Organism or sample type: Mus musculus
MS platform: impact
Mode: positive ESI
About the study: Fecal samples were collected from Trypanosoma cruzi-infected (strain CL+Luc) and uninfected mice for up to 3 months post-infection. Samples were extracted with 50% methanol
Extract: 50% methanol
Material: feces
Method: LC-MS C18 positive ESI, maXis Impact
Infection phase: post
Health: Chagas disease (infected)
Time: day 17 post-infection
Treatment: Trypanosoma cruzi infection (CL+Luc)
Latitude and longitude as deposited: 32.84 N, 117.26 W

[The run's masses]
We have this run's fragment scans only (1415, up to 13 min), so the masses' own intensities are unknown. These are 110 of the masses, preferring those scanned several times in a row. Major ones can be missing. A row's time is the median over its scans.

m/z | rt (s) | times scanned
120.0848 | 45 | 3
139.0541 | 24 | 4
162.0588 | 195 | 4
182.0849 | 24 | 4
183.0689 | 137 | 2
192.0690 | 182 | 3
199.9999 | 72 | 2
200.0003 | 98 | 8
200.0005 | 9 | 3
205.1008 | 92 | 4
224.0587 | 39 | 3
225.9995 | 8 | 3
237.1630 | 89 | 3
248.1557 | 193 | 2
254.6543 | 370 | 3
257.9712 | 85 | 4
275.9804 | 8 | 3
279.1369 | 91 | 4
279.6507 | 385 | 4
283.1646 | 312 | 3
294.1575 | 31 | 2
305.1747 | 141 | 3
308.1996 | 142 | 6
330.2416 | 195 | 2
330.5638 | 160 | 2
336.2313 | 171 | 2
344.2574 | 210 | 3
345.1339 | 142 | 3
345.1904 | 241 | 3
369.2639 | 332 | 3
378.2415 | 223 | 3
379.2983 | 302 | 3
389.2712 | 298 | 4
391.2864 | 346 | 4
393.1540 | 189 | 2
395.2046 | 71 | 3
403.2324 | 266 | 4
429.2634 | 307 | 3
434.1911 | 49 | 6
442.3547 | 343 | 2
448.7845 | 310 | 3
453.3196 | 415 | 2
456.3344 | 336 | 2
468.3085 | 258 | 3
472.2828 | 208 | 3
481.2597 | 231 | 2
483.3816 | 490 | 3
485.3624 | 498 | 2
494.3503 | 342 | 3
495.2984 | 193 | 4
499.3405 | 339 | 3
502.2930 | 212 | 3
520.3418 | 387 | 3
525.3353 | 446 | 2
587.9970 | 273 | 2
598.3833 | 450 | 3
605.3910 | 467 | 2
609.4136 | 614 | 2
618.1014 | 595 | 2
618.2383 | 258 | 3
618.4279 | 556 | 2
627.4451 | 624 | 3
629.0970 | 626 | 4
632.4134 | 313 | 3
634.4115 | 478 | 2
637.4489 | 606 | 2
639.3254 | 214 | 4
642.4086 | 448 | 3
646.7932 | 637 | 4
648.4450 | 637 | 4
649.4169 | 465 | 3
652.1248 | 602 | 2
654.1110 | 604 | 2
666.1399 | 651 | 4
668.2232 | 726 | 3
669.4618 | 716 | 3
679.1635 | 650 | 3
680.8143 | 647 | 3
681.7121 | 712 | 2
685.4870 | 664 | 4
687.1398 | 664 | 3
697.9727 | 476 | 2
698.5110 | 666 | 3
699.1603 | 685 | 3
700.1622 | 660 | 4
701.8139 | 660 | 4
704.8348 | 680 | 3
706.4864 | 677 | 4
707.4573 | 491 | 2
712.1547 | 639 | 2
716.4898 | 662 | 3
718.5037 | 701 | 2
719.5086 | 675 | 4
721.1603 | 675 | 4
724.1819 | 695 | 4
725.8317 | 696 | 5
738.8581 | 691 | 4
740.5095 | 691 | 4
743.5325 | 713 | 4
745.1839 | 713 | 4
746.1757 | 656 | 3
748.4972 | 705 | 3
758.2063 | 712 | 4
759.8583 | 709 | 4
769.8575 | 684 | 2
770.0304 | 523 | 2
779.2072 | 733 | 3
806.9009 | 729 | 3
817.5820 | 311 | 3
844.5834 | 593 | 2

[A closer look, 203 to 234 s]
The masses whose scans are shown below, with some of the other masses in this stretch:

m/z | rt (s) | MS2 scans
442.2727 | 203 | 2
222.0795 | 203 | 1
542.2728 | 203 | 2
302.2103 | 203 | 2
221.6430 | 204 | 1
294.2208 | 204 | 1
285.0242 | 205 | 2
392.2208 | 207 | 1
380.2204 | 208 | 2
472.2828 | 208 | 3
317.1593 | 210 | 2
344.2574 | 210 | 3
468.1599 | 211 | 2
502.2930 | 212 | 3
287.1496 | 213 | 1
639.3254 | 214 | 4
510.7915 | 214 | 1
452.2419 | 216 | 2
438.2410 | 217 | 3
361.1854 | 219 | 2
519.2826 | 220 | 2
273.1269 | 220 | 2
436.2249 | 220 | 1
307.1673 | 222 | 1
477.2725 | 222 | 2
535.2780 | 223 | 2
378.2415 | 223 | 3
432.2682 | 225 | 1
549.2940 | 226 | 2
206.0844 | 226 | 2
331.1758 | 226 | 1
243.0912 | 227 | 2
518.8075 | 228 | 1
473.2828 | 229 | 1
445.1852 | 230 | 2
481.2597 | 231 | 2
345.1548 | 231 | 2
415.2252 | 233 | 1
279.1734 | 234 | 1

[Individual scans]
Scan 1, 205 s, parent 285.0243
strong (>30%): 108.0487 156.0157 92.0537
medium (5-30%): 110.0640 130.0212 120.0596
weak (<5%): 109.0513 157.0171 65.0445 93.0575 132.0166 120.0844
Likely Sulfachloropyridazine, Nc1ccc(S(=O)(=O)Nc2ccc(Cl)nn2)cc1 (C10H9ClN4O2S, [M+H]+).

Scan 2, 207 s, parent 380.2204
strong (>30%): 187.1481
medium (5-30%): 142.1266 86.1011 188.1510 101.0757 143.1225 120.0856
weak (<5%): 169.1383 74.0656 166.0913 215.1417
Ion C19H30N3O5+, likely [M+H]+ of C19H29N3O5; structure open. Class: Polypeptides.
Assigned peaks: 187.1481: C14H19+
Chance of each structure for C19H29N3O5 [M+H]+: Thr-Leu-Phe, CC(C)CC(NC(=O)C(N)C(C)O)C(=O)NC(Cc1ccccc1)C(=O)O, p=0.12; Thr-Ile-Phe, CCC(C)C(NC(=O)C(N)C(C)O)C(=O)NC(Cc1ccccc1)C(=O)O, p=0.11; other, p=0.77

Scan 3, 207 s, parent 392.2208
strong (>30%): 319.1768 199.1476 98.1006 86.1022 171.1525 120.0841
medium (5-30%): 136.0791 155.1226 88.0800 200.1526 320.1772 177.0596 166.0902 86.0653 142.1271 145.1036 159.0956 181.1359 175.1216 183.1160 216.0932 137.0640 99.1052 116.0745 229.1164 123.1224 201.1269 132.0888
Ion formula probably C20H30N3O5+. A better scan would help confirm this.

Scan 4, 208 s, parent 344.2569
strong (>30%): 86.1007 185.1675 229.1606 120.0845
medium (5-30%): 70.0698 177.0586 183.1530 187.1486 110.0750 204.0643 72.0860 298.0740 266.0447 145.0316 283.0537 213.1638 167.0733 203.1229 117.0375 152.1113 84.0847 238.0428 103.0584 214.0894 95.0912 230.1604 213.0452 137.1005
Ion formula probably C17H34N3O4+. Much of the strong signal is not assigned to this ion.

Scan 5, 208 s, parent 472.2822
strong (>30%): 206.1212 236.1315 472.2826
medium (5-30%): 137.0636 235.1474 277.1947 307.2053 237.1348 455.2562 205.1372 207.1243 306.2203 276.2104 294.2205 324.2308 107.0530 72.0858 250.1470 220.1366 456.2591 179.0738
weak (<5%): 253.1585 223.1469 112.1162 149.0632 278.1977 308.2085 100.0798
Ion C26H38N3O5+, likely [M+H]+ of C26H37N3O5; structure open. Class: Phenols.
Assigned peaks: 235.1474: C18H19+; 236.1315: C16H16N2+•; 277.1947: C21H25+; 324.2308: C17H30N3O3+; 455.2562: C26H35N2O5+ (NH3 lost); 472.2826: C26H38N3O5+ (precursor)
Chance of each structure for C26H37N3O5 [M+H]+: COc1cc(CCC(=O)NCCCN(CCCCN)C(=O)CCc2ccc(O)cc2)ccc1O (in silico), p=0.12; COc1cc(CCC(=O)N(CCCCN)CCCNC(=O)CCc2ccc(O)cc2)ccc1O (in silico), p=0.05; other, p=0.83

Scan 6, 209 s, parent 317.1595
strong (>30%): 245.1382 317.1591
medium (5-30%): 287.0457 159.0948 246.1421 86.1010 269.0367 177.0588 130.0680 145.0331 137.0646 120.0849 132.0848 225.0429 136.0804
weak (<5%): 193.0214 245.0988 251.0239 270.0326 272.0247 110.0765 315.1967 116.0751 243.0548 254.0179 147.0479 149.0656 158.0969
Ion formula probably C14H22N4NaO3+.
Assigned peaks: 245.1382: C11H18N4NaO+ (C3H4O2 lost); 317.1591: C14H22N4NaO3+ (precursor)

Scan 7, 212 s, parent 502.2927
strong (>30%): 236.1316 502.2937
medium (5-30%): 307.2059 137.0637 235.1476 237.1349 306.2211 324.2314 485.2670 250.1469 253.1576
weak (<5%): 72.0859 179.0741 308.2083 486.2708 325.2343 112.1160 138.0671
Ion formula probably C27H40N3O6+.
Assigned peaks: 235.1476: C18H19+; 236.1316: C16H16N2+•; 253.1576: C13H21N2O3+; 307.2059: C22H27O+; 485.2670: C27H37N2O6+ (NH3 lost); 502.2937: C27H40N3O6+ (precursor)
Chance of each structure for C27H39N3O6 [M+H]+: COc1cc(CCC(=O)NCCCN(CCCCN)C(=O)CCc2ccc(O)c(OC)c2)ccc1O (in silico), p=0.09; COc1cc(CCC(=O)NCCCCNCCCNC(=O)CCc2ccc(O)c(OC)c2)ccc1O (in silico), p=0.04; other, p=0.87

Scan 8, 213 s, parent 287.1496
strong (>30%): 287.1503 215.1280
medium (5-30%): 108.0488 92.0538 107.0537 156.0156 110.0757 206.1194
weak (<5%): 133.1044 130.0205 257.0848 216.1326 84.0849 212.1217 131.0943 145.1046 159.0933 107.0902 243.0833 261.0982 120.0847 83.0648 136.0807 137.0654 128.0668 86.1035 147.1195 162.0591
Ion formula probably C12H24NaO6+. A better scan would help confirm this.

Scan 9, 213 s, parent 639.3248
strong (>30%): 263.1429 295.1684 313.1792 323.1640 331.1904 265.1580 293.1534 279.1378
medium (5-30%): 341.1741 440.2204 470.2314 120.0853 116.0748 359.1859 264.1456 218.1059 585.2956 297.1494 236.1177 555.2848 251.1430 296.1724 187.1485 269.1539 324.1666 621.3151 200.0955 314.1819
Ion formula probably C30H47N4O11+.
Assigned peaks: 187.1485: C14H19+; 218.1059: C12H14N2O2+•; 236.1177: C15H14N3+; 269.1539: C18H21O2+; 297.1494: C19H21O3+; 359.1859: C21H27O5+; 585.2956: C30H41N4O8+ (3 H2O lost); 621.3151: C30H45N4O10+ (H2O lost)
Chance of each structure for C30H46N4O11 [M+H]+: CC(C)CC(NC(=O)C(NCC(=O)C(O)C(O)C(O)CO)C(C)O)C(=O)NC(Cc1ccccc1)C(=O)N1CCCC1C(=O)O (in silico), p=0.14; other, p=0.86

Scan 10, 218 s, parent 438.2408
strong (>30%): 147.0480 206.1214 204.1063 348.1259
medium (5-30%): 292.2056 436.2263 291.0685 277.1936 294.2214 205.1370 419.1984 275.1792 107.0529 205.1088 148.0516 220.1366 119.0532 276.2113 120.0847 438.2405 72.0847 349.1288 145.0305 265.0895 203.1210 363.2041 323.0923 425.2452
Ion formula probably C25H32N3O4+. Much of the strong signal is not assigned to this ion.

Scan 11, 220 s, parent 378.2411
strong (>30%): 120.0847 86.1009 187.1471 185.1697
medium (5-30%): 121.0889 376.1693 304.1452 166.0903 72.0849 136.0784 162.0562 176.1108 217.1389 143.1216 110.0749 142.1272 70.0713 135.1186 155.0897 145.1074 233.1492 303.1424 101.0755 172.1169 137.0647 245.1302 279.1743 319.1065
Ion formula probably C20H32N3O4+. Much of the strong signal is not assigned to this ion.

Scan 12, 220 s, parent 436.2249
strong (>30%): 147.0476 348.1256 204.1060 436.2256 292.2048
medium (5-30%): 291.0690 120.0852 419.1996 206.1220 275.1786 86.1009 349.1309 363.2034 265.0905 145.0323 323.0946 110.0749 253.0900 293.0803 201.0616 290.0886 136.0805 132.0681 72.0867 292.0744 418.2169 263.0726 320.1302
Ion formula probably C25H30N3O4+. A better scan would help confirm this. Much of the strong signal is not assigned to this ion.

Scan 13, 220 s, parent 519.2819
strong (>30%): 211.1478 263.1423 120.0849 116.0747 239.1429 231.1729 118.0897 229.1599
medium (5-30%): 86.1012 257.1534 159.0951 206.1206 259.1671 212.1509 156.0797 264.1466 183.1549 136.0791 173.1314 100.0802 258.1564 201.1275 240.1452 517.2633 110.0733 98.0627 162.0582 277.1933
Ion C26H39N4O7+, likely [M+H]+ of C26H38N4O7; structure open. Class: Carboxylic acids and derivatives.
Assigned peaks: 201.1275: C14H17O+; 211.1478: C16H19+; 229.1599: C16H21O+; 231.1729: C11H23N2O3+; 259.1671: C12H23N2O4+; 277.1933: C16H25N2O2+

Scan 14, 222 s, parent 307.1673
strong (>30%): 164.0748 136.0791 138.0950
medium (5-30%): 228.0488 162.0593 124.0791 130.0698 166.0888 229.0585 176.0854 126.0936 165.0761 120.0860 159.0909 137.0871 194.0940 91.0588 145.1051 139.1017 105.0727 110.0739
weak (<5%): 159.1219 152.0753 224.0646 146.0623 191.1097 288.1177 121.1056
Ion formula C16H23N2O4+; adduct and structure open. A better scan would help confirm this. Much of the strong signal is not assigned to this ion.

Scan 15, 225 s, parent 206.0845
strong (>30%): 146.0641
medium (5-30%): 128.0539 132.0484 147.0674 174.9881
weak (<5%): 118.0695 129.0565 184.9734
Ion formula probably C11H12NO3+. Much of the strong signal is not assigned to this ion.

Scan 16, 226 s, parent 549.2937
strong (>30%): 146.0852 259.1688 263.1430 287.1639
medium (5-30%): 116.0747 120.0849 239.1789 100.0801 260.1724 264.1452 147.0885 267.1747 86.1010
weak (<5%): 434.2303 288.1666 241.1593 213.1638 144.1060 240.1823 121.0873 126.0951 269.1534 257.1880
Ion formula probably C27H41N4O8+.
Assigned peaks: 146.0852: C9H10N2+•; 239.1789: C18H23+; 241.1593: C17H21O+; 267.1747: C19H23O+; 434.2303: C22H32N3O6+

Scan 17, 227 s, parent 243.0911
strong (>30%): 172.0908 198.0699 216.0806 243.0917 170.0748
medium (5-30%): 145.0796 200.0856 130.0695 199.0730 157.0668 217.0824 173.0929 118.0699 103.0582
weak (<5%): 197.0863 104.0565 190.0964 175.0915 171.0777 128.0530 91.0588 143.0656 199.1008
Ion formula C17H11N2+; adduct and structure open. Possibly formed in the source. Much of the strong signal is not assigned to this ion.

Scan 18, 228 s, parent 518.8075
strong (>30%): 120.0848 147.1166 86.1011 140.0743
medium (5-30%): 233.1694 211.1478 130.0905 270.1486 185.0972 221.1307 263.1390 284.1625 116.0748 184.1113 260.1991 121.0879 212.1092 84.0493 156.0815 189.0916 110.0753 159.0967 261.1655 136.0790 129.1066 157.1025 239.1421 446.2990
Formula: undetermined. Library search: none.

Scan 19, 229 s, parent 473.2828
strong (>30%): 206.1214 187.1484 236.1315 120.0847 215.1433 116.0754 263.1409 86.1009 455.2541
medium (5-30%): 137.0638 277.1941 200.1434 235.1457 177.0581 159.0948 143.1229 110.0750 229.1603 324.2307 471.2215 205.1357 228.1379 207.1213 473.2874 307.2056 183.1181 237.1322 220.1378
Ion C22H41N4O5S+, likely [M+H]+ of C22H40N4O5S; structure open. A better scan would help confirm this.
Assigned peaks: 120.0847: C5H14NS+; 137.0638: C5H13O2S+; 159.0948: C7H15N2S+; 177.0581: C7H13O3S+; 183.1181: C14H15+; 187.1484: C14H19+; 200.1434: C14H18N+; 205.1357: C12H17N2O+; 206.1214: C9H20NO2S+; 207.1213: C13H19S+; 215.1433: C15H19O+; 220.1378: C10H22NO2S+; 229.1603: C16H21O+; 235.1457: C13H19N2O2+; 236.1315: C10H22NO3S+; 263.1409: C14H19N2O3+; 307.2056: C14H31N2O3S+

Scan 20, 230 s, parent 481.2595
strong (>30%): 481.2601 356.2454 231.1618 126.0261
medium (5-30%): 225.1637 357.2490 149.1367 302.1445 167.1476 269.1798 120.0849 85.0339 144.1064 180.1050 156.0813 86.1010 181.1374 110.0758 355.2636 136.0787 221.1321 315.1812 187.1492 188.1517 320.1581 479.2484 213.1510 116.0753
Ion C21H41N2O8S+, likely [M+H]+ of C21H40N2O8S; structure open. Class: Fatty Acyls. A better scan would help confirm this.
Assigned peaks: 120.0849: C5H14NS+; 126.0261: C5H6N2S+•; 136.0787: C5H14NOS+; 156.0813: C11H10N+; 180.1050: C7H18NO2S+; 187.1492: C14H19+; 213.1510: C12H21O3+; 225.1637: C17H21+; 231.1618: C12H23O4+; 269.1798: C18H23NO+•; 302.1445: C14H24NO4S+; 356.2454: C19H34NO5+; 481.2601: C21H41N2O8S+ (precursor)
Chance of each structure for C21H40N2O8S [M+H]+: C[N+](C)(C)CC(CC(=O)[O-])OC(=O)CCCCCCCCCCC(=O)NCCS(=O)(=O)O (in silico), p=0.18; other, p=0.82

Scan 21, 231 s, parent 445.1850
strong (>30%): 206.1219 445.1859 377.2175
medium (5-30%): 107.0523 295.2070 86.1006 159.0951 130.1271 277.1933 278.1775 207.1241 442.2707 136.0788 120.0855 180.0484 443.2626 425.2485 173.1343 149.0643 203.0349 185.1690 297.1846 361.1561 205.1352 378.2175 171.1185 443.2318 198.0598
Formula: undetermined. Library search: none.

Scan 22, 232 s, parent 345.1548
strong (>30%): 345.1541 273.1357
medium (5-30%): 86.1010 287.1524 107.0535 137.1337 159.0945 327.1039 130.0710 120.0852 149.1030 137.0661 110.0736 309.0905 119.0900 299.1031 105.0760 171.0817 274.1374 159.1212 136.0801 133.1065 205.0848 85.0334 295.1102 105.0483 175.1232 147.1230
Formula: undetermined. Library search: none.

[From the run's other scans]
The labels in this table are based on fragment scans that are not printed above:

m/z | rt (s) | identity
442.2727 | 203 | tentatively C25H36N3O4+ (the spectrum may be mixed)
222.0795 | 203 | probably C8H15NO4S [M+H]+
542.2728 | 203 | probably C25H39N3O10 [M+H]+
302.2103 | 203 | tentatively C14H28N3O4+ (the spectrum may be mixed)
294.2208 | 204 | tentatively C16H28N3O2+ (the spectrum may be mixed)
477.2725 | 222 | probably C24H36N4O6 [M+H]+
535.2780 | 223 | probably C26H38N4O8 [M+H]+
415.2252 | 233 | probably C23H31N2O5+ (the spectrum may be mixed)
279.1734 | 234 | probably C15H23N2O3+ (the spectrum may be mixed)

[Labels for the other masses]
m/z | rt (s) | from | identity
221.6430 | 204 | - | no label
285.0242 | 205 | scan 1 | likely Sulfachloropyridazine, C10H9ClN4O2S [M+H]+, often an added standard
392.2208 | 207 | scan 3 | tentatively C20H30N3O5+
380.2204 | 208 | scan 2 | probably C19H29N3O5 [M+H]+
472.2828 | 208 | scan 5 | probably C26H37N3O5 [M+H]+
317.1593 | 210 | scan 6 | tentatively C14H22N4NaO3+
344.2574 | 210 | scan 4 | tentatively C17H34N3O4+ (the spectrum may be mixed)
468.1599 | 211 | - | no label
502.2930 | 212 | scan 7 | tentatively C27H40N3O6+
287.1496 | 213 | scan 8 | tentatively C12H24NaO6+, in a PEG-type series, so probably a contaminant
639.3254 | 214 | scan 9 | tentatively C30H47N4O11+
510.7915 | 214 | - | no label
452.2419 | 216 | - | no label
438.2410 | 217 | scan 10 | tentatively C25H32N3O4+ (the spectrum may be mixed)
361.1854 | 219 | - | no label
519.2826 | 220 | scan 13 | probably C26H38N4O7 [M+H]+
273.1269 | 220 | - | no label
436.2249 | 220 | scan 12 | tentatively C25H30N3O4+ (the spectrum may be mixed)
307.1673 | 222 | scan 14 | probably C16H23N2O4+ (the spectrum may be mixed)
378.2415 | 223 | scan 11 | tentatively C20H32N3O4+ (the spectrum may be mixed)
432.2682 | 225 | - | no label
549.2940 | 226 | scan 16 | tentatively C27H41N4O8+
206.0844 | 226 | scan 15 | tentatively C11H12NO3+ (the spectrum may be mixed)
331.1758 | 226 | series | likely an ethoxylated polymer, in a series 44.026 Da apart in neutral mass
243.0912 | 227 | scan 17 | probably C17H11N2+ (the spectrum may be mixed)
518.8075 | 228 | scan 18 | no label
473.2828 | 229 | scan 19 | probably C22H40N4O5S [M+H]+
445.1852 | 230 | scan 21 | no label
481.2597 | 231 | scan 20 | probably C21H40N2O8S [M+H]+
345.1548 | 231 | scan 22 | no label